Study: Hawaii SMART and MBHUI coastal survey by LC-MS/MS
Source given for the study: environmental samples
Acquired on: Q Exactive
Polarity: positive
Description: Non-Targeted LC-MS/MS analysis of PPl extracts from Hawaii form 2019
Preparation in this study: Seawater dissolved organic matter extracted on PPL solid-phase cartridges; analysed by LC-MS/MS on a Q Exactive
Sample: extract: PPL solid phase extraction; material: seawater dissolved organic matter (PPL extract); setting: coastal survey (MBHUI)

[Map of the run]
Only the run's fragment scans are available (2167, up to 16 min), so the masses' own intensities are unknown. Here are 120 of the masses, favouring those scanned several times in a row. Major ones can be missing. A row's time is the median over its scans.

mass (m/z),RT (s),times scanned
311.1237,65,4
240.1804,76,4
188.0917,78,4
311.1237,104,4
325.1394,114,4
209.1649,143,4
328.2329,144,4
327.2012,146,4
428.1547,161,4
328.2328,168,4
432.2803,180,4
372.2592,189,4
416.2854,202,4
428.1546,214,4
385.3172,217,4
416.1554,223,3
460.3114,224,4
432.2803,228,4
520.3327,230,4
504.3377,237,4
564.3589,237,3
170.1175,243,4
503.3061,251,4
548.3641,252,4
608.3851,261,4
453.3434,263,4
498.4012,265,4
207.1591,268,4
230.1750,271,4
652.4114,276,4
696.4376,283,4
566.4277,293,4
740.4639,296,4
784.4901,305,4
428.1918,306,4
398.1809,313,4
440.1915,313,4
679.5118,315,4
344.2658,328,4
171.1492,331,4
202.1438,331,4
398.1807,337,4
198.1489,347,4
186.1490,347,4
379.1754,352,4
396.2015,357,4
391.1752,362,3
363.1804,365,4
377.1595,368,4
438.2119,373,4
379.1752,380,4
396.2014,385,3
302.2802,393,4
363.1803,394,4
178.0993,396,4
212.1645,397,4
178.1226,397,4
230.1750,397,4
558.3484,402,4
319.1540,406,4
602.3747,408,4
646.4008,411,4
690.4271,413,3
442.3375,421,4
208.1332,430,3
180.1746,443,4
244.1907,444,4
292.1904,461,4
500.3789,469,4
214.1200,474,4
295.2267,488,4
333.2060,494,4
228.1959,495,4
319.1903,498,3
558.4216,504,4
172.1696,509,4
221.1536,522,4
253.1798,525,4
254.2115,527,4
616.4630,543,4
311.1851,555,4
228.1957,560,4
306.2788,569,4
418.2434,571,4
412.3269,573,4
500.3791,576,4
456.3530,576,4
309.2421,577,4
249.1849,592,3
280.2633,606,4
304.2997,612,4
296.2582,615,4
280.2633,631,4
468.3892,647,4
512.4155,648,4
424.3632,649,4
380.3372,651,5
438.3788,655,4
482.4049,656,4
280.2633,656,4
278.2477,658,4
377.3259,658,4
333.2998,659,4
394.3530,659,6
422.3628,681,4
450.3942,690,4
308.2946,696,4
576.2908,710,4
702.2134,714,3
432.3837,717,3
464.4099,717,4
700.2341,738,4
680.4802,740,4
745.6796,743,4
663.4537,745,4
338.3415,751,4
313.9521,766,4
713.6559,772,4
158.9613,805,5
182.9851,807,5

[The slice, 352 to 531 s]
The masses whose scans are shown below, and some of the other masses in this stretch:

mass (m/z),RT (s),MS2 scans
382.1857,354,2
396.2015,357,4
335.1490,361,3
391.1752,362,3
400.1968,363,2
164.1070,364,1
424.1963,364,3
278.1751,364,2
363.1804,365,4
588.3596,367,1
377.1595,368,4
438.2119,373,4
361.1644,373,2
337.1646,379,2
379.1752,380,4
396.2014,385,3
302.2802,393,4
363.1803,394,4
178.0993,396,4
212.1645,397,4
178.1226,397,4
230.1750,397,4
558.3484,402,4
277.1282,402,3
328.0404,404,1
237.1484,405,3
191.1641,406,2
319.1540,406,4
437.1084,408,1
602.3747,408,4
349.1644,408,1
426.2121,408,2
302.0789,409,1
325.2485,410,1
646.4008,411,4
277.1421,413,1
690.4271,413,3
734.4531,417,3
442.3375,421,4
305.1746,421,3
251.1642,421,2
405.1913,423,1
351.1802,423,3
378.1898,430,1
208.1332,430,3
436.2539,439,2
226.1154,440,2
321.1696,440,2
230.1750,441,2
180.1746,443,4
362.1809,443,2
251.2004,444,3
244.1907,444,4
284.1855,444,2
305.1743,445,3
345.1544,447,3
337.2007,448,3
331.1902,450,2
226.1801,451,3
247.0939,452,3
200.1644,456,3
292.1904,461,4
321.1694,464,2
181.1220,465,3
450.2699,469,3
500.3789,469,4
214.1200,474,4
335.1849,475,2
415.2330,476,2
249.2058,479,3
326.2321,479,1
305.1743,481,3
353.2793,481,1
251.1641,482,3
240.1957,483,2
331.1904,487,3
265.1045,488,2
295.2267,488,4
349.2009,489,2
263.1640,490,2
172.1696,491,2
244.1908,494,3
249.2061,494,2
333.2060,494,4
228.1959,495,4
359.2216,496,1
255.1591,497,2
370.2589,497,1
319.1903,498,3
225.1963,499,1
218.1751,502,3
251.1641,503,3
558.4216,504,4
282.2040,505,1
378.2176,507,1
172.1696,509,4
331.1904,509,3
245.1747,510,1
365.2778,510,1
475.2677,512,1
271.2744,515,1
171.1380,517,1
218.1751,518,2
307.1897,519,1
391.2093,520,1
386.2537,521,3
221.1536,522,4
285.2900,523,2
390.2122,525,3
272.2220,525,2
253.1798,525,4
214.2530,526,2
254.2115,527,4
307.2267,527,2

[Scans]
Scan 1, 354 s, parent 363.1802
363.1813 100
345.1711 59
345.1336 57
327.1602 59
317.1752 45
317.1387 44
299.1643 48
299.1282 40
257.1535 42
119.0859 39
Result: C20H27O6+; most likely C20H26O6 as [M+H]+. No structure assigned. Estimated probability 0.90.
Annotated peaks:
  m/z 119.0859 C9H11+
  m/z 257.1535 C17H21O2+
  m/z 299.1282 C18H19O4+
  m/z 299.1643 C19H23O3+ (loss of CH2O2 + H2O)
  m/z 317.1387 C18H21O5+ (loss of C2H6O)
  m/z 317.1752 C19H25O4+ (loss of CH2O2)
  m/z 327.1602 C20H23O4+ (loss of 2 H2O)
  m/z 345.1711 C20H25O5+ (loss of H2O)
  m/z 363.1813 precursor

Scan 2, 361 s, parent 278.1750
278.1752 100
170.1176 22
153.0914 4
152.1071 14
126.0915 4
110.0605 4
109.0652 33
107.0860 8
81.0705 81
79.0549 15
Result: The ion is C16H24NO3+. Estimated probability 1.00.
Annotated peaks:
  m/z 79.0549 C6H7+
  m/z 81.0705 C6H9+
  m/z 107.0860 C8H11+
  m/z 109.0652 C7H9O+
  m/z 110.0605 C6H8NO+
  m/z 126.0915 C7H12NO+
  m/z 152.1071 C9H14NO+
  m/z 153.0914 C9H13O2+
  m/z 170.1176 C9H16NO2+
  m/z 278.1752 precursor

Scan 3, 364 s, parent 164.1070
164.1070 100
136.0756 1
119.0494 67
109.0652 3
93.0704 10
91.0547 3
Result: The ion is C10H14NO+. Estimated probability 1.00. Class: Benzene and substituted derivatives.
Annotated peaks:
  m/z 91.0547 C7H7+ (loss of C3H7NO)
  m/z 93.0704 C7H9+ (loss of C3H5NO)
  m/z 119.0494 C8H7O+ (loss of C2H7N)
  m/z 164.1070 precursor

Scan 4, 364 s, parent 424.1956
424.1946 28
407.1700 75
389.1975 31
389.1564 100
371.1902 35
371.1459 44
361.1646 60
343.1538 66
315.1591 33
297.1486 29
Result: C21H30NO8+; most likely C21H26O8 as [M+NH4]+. No structure assigned. Estimated probability 0.91.
Annotated peaks:
  m/z 297.1486 C19H21O3+
  m/z 315.1591 C19H23O4+
  m/z 361.1646 C20H25O6+ (loss of CH5NO2)
  m/z 407.1700 C21H27O8+ (loss of NH3)
  m/z 424.1946 precursor

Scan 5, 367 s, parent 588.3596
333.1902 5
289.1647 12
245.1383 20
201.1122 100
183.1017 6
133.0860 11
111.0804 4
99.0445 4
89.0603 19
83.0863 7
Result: C26H54NO13+; most likely C26H50O13 as [M+NH4]+. No structure assigned. Estimated probability 0.99. Class: Fatty Acyls.
Annotated peaks:
  m/z 83.0863 C6H11+
  m/z 89.0603 C4H9O2+
  m/z 99.0445 C5H7O2+
  m/z 133.0860 C6H13O3+
  m/z 183.1017 C10H15O3+
  m/z 201.1122 C10H17O4+
  m/z 245.1383 C12H21O5+
  m/z 289.1647 C14H25O6+
Chance of each structure for C26H50O13 [M+NH4]+:
  0.19 O=C(CCCCCCC(=O)OCCOCCOCCOCCOCCO)OCCOCCOCCOCCO (in silico)
  0.81 other

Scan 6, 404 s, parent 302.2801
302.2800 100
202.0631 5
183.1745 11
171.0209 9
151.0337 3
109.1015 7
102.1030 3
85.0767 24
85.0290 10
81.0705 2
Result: Tentative formulas, best first: C16H36N3O2+ 0.28. Small ions: 102.1030 C4H12N3+, 85.0767 C4H9N2+, 85.0290 C4H5O2+, 81.0705 C6H9+.

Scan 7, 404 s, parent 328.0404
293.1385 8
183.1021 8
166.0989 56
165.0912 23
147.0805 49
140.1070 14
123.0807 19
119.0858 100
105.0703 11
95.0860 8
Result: Tentative formulas, best first: C14H15ClNO4S+ 0.41. Small ions: 123.0807 C8H11O+, 119.0858 C9H11+, 105.0703 C8H9+, 95.0860 C7H11+.

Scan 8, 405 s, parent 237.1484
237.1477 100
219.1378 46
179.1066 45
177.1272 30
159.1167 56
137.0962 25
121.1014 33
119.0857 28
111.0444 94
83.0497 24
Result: Precursor loses H2O to 219.1378, C2H4O2 to 177.1272. Small ions: 137.0962 C9H13O+, 121.1014 C9H13+, 119.0857 C9H11+, 111.0444 C6H7O2+, 83.0497 C5H7O+.

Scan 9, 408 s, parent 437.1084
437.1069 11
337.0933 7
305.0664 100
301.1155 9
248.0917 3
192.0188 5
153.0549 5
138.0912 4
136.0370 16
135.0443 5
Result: Precursor loses C5H8O4 to 305.0664.

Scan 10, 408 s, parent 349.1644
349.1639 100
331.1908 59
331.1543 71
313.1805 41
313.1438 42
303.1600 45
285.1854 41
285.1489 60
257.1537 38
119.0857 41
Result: C19H25O6+; most likely C19H24O6 as [M+H]+. No structure assigned. Estimated probability 0.87.
Annotated peaks:
  m/z 119.0857 C9H11+
  m/z 257.1537 C17H21O2+ (loss of C2H4O4)
  m/z 285.1489 C18H21O3+ (loss of CH2O2 + H2O)
  m/z 303.1600 C18H23O4+ (loss of CH2O2)
  m/z 313.1438 C19H21O4+ (loss of 2 H2O)
  m/z 331.1543 C19H23O5+ (loss of H2O)
  m/z 349.1639 precursor

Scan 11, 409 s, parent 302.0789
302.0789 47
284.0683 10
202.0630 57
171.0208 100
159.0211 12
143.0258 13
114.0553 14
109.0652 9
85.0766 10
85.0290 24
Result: Ion formula probably C13H17ClNO5+. Estimated probability 0.52.
Annotated peaks:
  m/z 85.0290 C4H5O2+
  m/z 109.0652 C7H9O+
  m/z 114.0553 C5H8NO2+
  m/z 143.0258 C7H8ClO+
  m/z 159.0211 C7H8ClO2+
  m/z 171.0208 C8H8ClO2+
  m/z 202.0630 C9H13ClNO2+
  m/z 284.0683 C13H15ClNO4+ (loss of H2O)
  m/z 302.0789 precursor

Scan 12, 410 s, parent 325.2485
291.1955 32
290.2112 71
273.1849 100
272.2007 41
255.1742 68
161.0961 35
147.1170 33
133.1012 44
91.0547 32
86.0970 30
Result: Ion formula probably C18H33N2O3+. The call may need more than this one scan. Estimated probability 0.63.
Annotated peaks:
  m/z 86.0970 C5H12N+
  m/z 91.0547 C7H7+
  m/z 133.1012 C10H13+
  m/z 147.1170 C11H15+
  m/z 161.0961 C11H13O+

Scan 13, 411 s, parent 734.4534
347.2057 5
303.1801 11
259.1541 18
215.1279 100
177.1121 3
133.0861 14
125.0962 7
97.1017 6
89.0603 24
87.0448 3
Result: C33H68NO16+; most likely C33H64O16 as [M+NH4]+. No structure assigned. Estimated probability 0.87.
Annotated peaks:
  m/z 89.0603 C4H9O2+
  m/z 97.1017 C7H13+
  m/z 125.0962 C8H13O+
  m/z 133.0861 C6H13O3+
  m/z 215.1279 C11H19O4+
  m/z 259.1541 C13H23O5+

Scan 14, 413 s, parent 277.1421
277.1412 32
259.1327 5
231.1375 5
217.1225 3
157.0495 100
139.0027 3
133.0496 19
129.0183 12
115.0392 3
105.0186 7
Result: Ion formula probably C14H22NaO4+. This scan alone may not settle the call. Estimated probability 0.64.
Annotated peaks:
  m/z 105.0186 C3H5O4+
  m/z 129.0183 C5H5O4+
  m/z 133.0496 C5H9O4+
  m/z 157.0495 C7H9O4+
  m/z 277.1412 precursor

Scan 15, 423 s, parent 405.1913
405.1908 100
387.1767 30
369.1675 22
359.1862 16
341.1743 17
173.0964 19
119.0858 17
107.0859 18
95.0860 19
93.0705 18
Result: C22H29O7+; most likely C22H28O7 as [M+H]+. No structure assigned. Estimated probability 0.88.
Annotated peaks:
  m/z 93.0705 C7H9+
  m/z 95.0860 C7H11+
  m/z 107.0859 C8H11+
  m/z 119.0858 C9H11+
  m/z 173.0964 C12H13O+
  m/z 359.1862 C21H27O5+ (loss of CH2O2)
  m/z 405.1908 precursor

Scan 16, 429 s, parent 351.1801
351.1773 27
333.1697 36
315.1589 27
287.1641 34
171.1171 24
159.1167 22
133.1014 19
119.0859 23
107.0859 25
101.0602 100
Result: C19H27O6+; most likely C19H26O6 as [M+H]+. No structure assigned. Estimated probability 0.87.
Annotated peaks:
  m/z 101.0602 C5H9O2+
  m/z 107.0859 C8H11+
  m/z 119.0859 C9H11+
  m/z 133.1014 C10H13+
  m/z 159.1167 C12H15+
  m/z 171.1171 C13H15+
  m/z 333.1697 C19H25O5+ (loss of H2O)
  m/z 351.1773 precursor

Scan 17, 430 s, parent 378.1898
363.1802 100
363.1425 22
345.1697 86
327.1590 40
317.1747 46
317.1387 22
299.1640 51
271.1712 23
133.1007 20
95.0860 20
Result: Ion formula probably C20H28NO6+.

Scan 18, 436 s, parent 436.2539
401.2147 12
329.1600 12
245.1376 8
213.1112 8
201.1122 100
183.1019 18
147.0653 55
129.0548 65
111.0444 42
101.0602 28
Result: Tentatively (AA-BD)2 linear, O=C(O)CCCCC(=O)OCCCCOC(=O)CCCCC(=O)OCCCCO (C20H34O9, [M+NH4]+). Estimated probability 0.60.
Annotated peaks:
  m/z 101.0602 C5H9O2+
  m/z 111.0444 C6H7O2+
  m/z 129.0548 C6H9O3+
  m/z 147.0653 C6H11O4+
  m/z 183.1019 C10H15O3+
  m/z 201.1122 C10H17O4+
Chance of each structure for C20H34O9 [M+NH4]+:
  0.60 (AA-BD)2 linear, O=C(O)CCCCC(=O)OCCCCOC(=O)CCCCC(=O)OCCCCO
  0.40 other

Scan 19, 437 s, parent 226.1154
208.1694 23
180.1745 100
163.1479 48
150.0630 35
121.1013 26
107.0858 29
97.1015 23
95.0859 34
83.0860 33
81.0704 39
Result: Ion formula probably C12H17O4+. The selected precursor is its M+1 isotope peak.

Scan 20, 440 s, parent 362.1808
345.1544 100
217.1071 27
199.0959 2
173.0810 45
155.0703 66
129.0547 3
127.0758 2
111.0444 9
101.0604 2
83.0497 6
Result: Tentatively 1,4,11,14-tetraoxacycloicosane-5,10,15,20-tetrone, O=C1CCCCC(=O)OCCOC(=O)CCCCC(=O)OCCO1 (C16H24O8, [M+NH4]+). Estimated probability 0.54.
Annotated peaks:
  m/z 83.0497 C5H7O+
  m/z 111.0444 C6H7O2+
  m/z 155.0703 C8H11O3+
  m/z 173.0810 C8H13O4+
  m/z 217.1071 C10H17O5+
  m/z 345.1544 C16H25O8+ (loss of NH3)
Chance of each structure for C16H24O8 [M+NH4]+:
  0.54 1,4,11,14-tetraoxacycloicosane-5,10,15,20-tetrone, O=C1CCCCC(=O)OCCOC(=O)CCCCC(=O)OCCO1
  0.03 1,6,11,16-tetraoxacycloicosane-2,5,12,15-tetrone, O=C1CCC(=O)OCCCCOC(=O)CCC(=O)OCCCCO1
  0.43 other

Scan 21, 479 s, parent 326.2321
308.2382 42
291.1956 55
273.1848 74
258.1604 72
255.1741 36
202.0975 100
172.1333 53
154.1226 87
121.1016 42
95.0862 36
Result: The ion is C18H32NO4+. Estimated probability 0.93.
Annotated peaks:
  m/z 95.0862 C7H11+
  m/z 121.1016 C9H13+
  m/z 154.1226 C9H16NO+
  m/z 172.1333 C9H18NO2+
  m/z 273.1848 C18H25O2+ (loss of 2 H2O + NH3)
  m/z 291.1956 C18H27O3+ (loss of H2O + NH3)

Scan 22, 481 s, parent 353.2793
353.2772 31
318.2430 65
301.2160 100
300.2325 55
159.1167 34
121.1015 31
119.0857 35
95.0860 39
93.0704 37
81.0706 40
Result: Precursor loses H2O + NH3 to 318.2430. Small ions: 121.1015 C9H13+, 119.0857 C9H11+, 95.0860 C7H11+, 93.0704 C7H9+, 81.0706 C6H9+.

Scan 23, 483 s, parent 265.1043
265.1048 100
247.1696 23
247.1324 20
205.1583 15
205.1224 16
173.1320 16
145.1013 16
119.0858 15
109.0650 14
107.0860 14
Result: Ion formula probably C12H18NaO5+. Estimated probability 0.55.
Annotated peaks:
  m/z 107.0860 C8H11+
  m/z 109.0650 C7H9O+
  m/z 119.0858 C9H11+
  m/z 145.1013 C11H13+
  m/z 265.1048 precursor

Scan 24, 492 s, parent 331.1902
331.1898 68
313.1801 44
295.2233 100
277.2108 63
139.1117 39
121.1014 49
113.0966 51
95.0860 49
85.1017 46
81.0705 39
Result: The ion is C20H27O4+. Estimated probability 0.99.
Annotated peaks:
  m/z 81.0705 C6H9+
  m/z 85.1017 C6H13+
  m/z 95.0860 C7H11+
  m/z 113.0966 C7H13O+
  m/z 121.1014 C9H13+
  m/z 139.1117 C9H15O+
  m/z 313.1801 C20H25O3+ (loss of H2O)
  m/z 331.1898 precursor

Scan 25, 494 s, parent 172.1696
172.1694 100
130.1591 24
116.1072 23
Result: C10H22NO+; most likely C10H21NO as [M+H]+. No structure assigned. Estimated probability 0.99.
Annotated peaks:
  m/z 116.1072 C6H14NO+ (loss of C4H8)
  m/z 130.1591 C8H20N+ (loss of C2H2O)
  m/z 172.1694 precursor
Chance of each structure for C10H21NO [M+H]+:
  0.39 N,N-Dibutylacetamide, CCCCN(CCCC)C(C)=O
  0.61 other

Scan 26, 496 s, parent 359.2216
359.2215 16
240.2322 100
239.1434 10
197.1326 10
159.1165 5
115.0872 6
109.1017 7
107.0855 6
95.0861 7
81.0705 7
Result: The ion is C22H31O4+. Some main peaks are unassigned, so the spectrum may be mixed.

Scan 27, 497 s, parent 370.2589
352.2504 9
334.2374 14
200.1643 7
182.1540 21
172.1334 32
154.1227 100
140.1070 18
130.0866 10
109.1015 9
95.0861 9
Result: Ion formula probably C20H36NO5+. This scan alone may not settle the call. Estimated probability 0.87.
Annotated peaks:
  m/z 95.0861 C7H11+
  m/z 109.1015 C8H13+
  m/z 130.0866 C6H12NO2+
  m/z 140.1070 C8H14NO+
  m/z 154.1227 C9H16NO+
  m/z 172.1334 C9H18NO2+
  m/z 182.1540 C11H20NO+
  m/z 200.1643 C11H22NO2+
  m/z 352.2504 C20H34NO4+ (loss of H2O)

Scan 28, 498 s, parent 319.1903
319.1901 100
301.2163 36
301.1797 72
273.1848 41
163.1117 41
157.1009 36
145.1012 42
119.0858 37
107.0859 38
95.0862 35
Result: The ion is C19H27O4+. Estimated probability 1.00.
Annotated peaks:
  m/z 95.0862 C7H11+
  m/z 107.0859 C8H11+
  m/z 119.0858 C9H11+
  m/z 145.1012 C11H13+
  m/z 157.1009 C12H13+
  m/z 163.1117 C11H15O+
  m/z 273.1848 C18H25O2+ (loss of CH2O2)
  m/z 319.1901 precursor

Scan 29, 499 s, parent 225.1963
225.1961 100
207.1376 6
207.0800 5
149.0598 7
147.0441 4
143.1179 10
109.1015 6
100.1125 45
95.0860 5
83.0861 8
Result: Tentatively Dicyclohexylurea, O=C(NC1CCCCC1)NC1CCCCC1 (C13H24N2O, [M+H]+). Estimated probability 0.69.
Annotated peaks:
  m/z 83.0861 C6H11+
  m/z 95.0860 C7H11+
  m/z 100.1125 C6H14N+
  m/z 109.1015 C8H13+
  m/z 143.1179 C7H15N2O+ (loss of C6H10)
  m/z 225.1961 precursor
Chance of each structure for C13H24N2O [M+H]+:
  0.69 Dicyclohexylurea, O=C(NC1CCCCC1)NC1CCCCC1
  0.31 other

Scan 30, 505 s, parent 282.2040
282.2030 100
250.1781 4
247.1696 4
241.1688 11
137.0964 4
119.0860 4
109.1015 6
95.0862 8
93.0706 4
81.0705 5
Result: Precursor loses CH4O to 250.1781. Small ions: 81.0705 C6H9+.

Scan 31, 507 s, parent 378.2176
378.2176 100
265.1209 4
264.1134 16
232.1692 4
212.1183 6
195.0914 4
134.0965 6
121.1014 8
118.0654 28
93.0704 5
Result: Ion formula probably C23H28N3O2+. Estimated probability 0.72.
Annotated peaks:
  m/z 93.0704 C7H9+
  m/z 118.0654 C8H8N+
  m/z 121.1014 C9H13+
  m/z 134.0965 C9H12N+
  m/z 195.0914 C13H11N2+
  m/z 212.1183 C13H14N3+
  m/z 264.1134 C16H14N3O+
  m/z 265.1209 C16H15N3O+•
  m/z 378.2176 precursor

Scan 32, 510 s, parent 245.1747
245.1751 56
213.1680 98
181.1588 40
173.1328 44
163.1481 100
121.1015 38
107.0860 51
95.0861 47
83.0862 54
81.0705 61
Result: [M+H]+ of C13H24O4; a weak lead is Brassylic acid, O=C(O)CCCCCCCCCCCC(=O)O or something close to it. Estimated probability 0.59.
Annotated peaks:
  m/z 81.0705 C6H9+
  m/z 83.0862 C6H11+
  m/z 95.0861 C7H11+
  m/z 107.0860 C8H11+
  m/z 121.1015 C9H13+
  m/z 163.1481 C12H19+
  m/z 173.1328 C13H17+
  m/z 181.1588 C12H21O+ (loss of CH2O2 + H2O)
  m/z 245.1751 precursor

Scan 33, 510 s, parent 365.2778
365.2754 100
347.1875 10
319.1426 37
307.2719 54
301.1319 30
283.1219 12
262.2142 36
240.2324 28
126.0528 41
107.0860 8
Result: Small ions: 107.0860 C8H11+.

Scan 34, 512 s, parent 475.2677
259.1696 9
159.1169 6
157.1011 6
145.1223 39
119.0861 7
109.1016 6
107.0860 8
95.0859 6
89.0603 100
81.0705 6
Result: Tentative formulas, best first: C27H39O7+ 0.74. If C27H39O7+: assigned ions: 259.1696 C17H23O2+, 159.1169 C12H15+, 157.1011 C12H13+, 145.1223 C8H17O2+, 119.0861 C9H11+, 109.1016 C8H13+, 107.0860 C8H11+, 95.0859 C7H11+, 81.0705 C6H9+.

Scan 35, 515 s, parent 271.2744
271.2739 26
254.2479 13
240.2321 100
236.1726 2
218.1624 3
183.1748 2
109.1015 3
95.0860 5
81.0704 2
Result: [M+H]+ of C16H34N2O; a weak lead is N-[3-(methylamino)propyl]dodecanamide, CCCCCCCCCCCC(=O)NCCCNC or something close to it. Estimated probability 0.64.
Annotated peaks:
  m/z 95.0860 C7H11+
  m/z 240.2321 C15H30NO+ (loss of CH5N)
  m/z 254.2479 C16H32NO+ (loss of NH3)
  m/z 271.2739 precursor

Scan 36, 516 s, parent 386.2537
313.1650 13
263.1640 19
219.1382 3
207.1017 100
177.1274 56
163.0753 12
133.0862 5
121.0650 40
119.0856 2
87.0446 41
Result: Likely Cc1cc(CCC(=O)OCCOCCOCCO)cc(C(C)(C)C)c1O (C20H32O6, [M+NH4]+). Estimated probability 0.80. Class: Benzene and substituted derivatives.
Annotated peaks:
  m/z 87.0446 C4H7O2+
  m/z 121.0650 C8H9O+
  m/z 133.0862 C6H13O3+ (*CCOCCOCCO)
  m/z 163.0753 C10H11O2+
  m/z 177.1274 C12H17O+ (*Cc1cc(C)c(O)c(C(C)(C)C)c1)
  m/z 207.1017 C12H15O3+
  m/z 313.1650 C16H25O6+ (*c1cc(CCC(=O)OCCOCCOCCO)cc(C)c1O)
Chance of each structure for C20H32O6 [M+NH4]+:
  0.80 Cc1cc(CCC(=O)OCCOCCOCCO)cc(C(C)(C)C)c1O
  0.20 other

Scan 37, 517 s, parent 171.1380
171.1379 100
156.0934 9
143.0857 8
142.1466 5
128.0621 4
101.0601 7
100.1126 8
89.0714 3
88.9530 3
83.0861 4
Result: C10H19O2+; most likely C10H18O2 as [M+H]+. No structure assigned.

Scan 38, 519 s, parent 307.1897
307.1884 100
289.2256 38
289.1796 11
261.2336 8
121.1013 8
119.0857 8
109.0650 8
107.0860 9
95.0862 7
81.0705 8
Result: Precursor loses H2O to 289.1796. Small ions: 121.1013 C9H13+, 119.0857 C9H11+, 109.0650 C7H9O+, 107.0860 C8H11+, 95.0862 C7H11+, 81.0705 C6H9+.

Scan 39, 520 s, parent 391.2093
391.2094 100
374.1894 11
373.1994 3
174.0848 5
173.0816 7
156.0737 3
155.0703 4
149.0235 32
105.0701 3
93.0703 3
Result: Elutes with scan 36, and together they fit one molecule, C20H32O6, as [M+NH4]+ there and [M+Na]+ here. That would make the ion C20H32NaO6+.
Annotated peaks:
  m/z 93.0703 C7H9+
  m/z 105.0701 C8H9+
  m/z 149.0235 C8H5O3+
  m/z 155.0703 C8H11O3+
  m/z 173.0816 C8H13O4+
  m/z 373.1994 C20H30NaO5+ (loss of H2O)
  m/z 391.2094 precursor

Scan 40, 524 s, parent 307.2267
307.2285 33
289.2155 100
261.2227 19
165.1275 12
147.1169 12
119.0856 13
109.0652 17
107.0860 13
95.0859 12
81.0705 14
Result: The ion is C19H31O3+. Estimated probability 1.00.
Annotated peaks:
  m/z 81.0705 C6H9+
  m/z 95.0859 C7H11+
  m/z 107.0860 C8H11+
  m/z 109.0652 C7H9O+
  m/z 119.0856 C9H11+
  m/z 147.1169 C11H15+
  m/z 165.1275 C11H17O+
  m/z 261.2227 C18H29O+ (loss of CH2O2)
  m/z 307.2285 precursor

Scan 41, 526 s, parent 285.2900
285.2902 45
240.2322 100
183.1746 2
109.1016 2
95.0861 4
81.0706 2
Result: [M+H]+ of C17H36N2O; probably N-[3-(Dimethylamino)propyl]dodecanamide, CCCCCCCCCCCC(=O)NCCCN(C)C or a near isomer. Estimated probability 0.76.
Annotated peaks:
  m/z 240.2322 C15H30NO+ (loss of C2H7N)
  m/z 285.2902 precursor

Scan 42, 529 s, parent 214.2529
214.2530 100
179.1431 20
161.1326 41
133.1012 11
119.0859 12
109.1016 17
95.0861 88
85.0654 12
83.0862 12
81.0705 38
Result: Ion formula probably C14H32N+.

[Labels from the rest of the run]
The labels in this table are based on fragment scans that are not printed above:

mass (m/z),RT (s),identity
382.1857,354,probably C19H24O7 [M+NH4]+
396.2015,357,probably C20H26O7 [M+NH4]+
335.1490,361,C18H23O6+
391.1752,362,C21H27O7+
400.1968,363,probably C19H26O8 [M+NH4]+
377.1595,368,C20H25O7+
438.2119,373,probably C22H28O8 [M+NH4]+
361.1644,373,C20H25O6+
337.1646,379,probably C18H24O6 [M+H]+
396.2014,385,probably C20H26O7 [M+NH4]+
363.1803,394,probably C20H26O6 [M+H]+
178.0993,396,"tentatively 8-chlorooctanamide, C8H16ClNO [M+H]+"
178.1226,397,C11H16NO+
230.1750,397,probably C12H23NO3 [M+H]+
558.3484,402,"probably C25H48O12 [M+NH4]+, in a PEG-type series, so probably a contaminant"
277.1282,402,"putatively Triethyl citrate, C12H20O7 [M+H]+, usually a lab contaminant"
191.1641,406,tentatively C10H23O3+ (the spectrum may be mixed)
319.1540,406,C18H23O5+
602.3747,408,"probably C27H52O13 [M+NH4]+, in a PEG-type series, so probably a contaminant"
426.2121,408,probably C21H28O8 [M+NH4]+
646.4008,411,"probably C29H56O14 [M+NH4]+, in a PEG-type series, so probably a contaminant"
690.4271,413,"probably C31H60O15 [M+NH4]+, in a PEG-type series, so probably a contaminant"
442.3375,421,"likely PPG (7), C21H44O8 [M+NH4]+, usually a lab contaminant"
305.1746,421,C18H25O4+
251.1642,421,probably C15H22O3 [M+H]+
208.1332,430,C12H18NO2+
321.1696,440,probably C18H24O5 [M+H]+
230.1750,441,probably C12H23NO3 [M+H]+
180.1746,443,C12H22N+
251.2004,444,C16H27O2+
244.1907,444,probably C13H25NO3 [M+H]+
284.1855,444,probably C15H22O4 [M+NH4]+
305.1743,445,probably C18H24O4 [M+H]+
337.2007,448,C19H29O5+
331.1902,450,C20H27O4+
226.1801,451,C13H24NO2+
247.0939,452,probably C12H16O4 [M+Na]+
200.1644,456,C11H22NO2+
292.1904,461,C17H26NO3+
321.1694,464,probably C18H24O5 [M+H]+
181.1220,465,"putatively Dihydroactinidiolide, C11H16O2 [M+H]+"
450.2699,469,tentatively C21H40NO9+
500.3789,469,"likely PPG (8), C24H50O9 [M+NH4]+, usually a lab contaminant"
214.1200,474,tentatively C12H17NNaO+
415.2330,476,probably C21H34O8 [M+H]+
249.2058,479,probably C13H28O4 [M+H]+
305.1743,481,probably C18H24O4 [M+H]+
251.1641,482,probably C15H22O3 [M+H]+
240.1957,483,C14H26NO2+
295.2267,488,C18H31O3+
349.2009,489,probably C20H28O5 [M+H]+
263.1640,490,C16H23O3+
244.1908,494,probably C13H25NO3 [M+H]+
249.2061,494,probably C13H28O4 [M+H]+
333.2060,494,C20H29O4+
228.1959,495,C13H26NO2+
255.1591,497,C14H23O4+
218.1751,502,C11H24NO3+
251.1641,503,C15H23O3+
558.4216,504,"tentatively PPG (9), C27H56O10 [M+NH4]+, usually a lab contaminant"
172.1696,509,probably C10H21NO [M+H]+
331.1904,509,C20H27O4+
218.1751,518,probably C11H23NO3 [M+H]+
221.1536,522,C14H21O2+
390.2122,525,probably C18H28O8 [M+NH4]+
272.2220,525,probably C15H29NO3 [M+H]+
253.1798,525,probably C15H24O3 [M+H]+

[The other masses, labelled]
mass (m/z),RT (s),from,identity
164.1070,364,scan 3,C10H14NO+
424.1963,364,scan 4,probably C21H26O8 [M+NH4]+
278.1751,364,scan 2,C16H24NO3+
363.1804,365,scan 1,probably C20H26O6 [M+H]+
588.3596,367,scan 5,probably C26H50O13 [M+NH4]+
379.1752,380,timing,probably [M+H]+ of the molecule that gives 396.2014 (C20H26O7)
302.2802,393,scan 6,unlabelled
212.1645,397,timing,probably [M+H-H2O]+ of the molecule that gives 230.1750 (C12H23NO3)
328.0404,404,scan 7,unlabelled
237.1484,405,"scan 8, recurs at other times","unlabelled (perhaps background, or a peak's tail)"
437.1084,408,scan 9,unlabelled
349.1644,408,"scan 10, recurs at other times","probably C19H24O6 [M+H]+ (perhaps background, or a peak's tail)"
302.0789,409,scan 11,tentatively C13H17ClNO5+
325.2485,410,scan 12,tentatively C18H33N2O3+
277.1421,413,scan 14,tentatively C14H22NaO4+
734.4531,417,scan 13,"probably C33H64O16 [M+NH4]+, in a PEG-type series, so probably a contaminant"
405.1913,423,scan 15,probably C22H28O7 [M+H]+
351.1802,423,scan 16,probably C19H26O6 [M+H]+
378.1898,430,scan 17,tentatively C20H28NO6+
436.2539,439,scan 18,"tentatively (AA-BD)2 linear, C20H34O9 [M+NH4]+, usually a lab contaminant"
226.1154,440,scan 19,perhaps an isotope peak of C12H17O4+
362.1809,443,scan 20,"tentatively 1,4,11,14-tetraoxacycloicosane-5,10,15,20-tetrone, C16H24O8 [M+NH4]+, usually a lab contaminant"
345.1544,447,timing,"probably [M+H]+ of the molecule that gives 362.1809 (C16H24O8), usually a lab contaminant"
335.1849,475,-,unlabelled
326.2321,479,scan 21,C18H32NO4+
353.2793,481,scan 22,unlabelled
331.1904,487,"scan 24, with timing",probably [M+H-H2O]+ of the molecule that gives 349.2009 (C20H28O5)
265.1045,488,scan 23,tentatively C12H18NaO5+
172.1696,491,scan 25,probably C10H21NO [M+H]+
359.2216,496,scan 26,probably C22H31O4+ (the spectrum may be mixed)
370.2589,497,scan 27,tentatively C20H36NO5+
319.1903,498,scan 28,C19H27O4+
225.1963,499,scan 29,"tentatively Dicyclohexylurea, C13H24N2O [M+H]+, usually a lab contaminant"
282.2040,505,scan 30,unlabelled
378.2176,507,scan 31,tentatively C23H28N3O2+
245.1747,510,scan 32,"tentatively Brassylic acid or an isomer, C13H24O4 [M+H]+, usually a lab contaminant"
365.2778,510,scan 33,unlabelled
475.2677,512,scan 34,unlabelled
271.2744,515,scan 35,"tentatively N-[3-(methylamino)propyl]dodecanamide or an isomer, C16H34N2O [M+H]+, usually a lab contaminant"
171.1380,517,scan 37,probably C10H18O2 [M+H]+
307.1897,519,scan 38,unlabelled
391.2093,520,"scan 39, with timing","probably [M+Na]+ of the molecule that gives 386.2537 (likely Cc1cc(CCC(=O)OCCOCCOCCO)cc(C(C)(C)C)c1O), usually a lab contaminant"
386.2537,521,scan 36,"likely Cc1cc(CCC(=O)OCCOCCOCCO)cc(C(C)(C)C)c1O, C20H32O6 [M+NH4]+, usually a lab contaminant"
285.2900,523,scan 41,"likely N-[3-(Dimethylamino)propyl]dodecanamide or an isomer, C17H36N2O [M+H]+, usually a lab contaminant"
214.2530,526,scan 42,tentatively C14H32N+
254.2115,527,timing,probably [M+H-H2O]+ of the molecule that gives 272.2220 (C15H29NO3)
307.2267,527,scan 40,C19H31O3+

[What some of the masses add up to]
- At 385 s, 2 masses probably come from one molecule, C20H26O7: 396.2014 [M+NH4]+ and 379.1752 [M+H]+.
- At 397 s, 2 masses probably come from one molecule, C12H23NO3: 230.1750 [M+H]+ and 212.1645 [M+H-H2O]+.
- At 443 s, 2 masses probably come from one molecule, tentatively 1,4,11,14-tetraoxacycloicosane-5,10,15,20-tetrone (C16H24O8), usually a lab contaminant: 362.1809 [M+NH4]+ and 345.1544 [M+H]+.
- At 489 s, 2 masses probably come from one molecule, C20H28O5: 349.2009 [M+H]+ and 331.1904 [M+H-H2O]+.
- At 521 s, 2 masses probably come from one molecule, likely Cc1cc(CCC(=O)OCCOCCOCCO)cc(C(C)(C)C)c1O (C20H32O6), usually a lab contaminant: 386.2537 [M+NH4]+ and 391.2093 [M+Na]+.
- At 525 s, 2 masses probably come from one molecule, C15H29NO3: 272.2220 [M+H]+ and 254.2115 [M+H-H2O]+.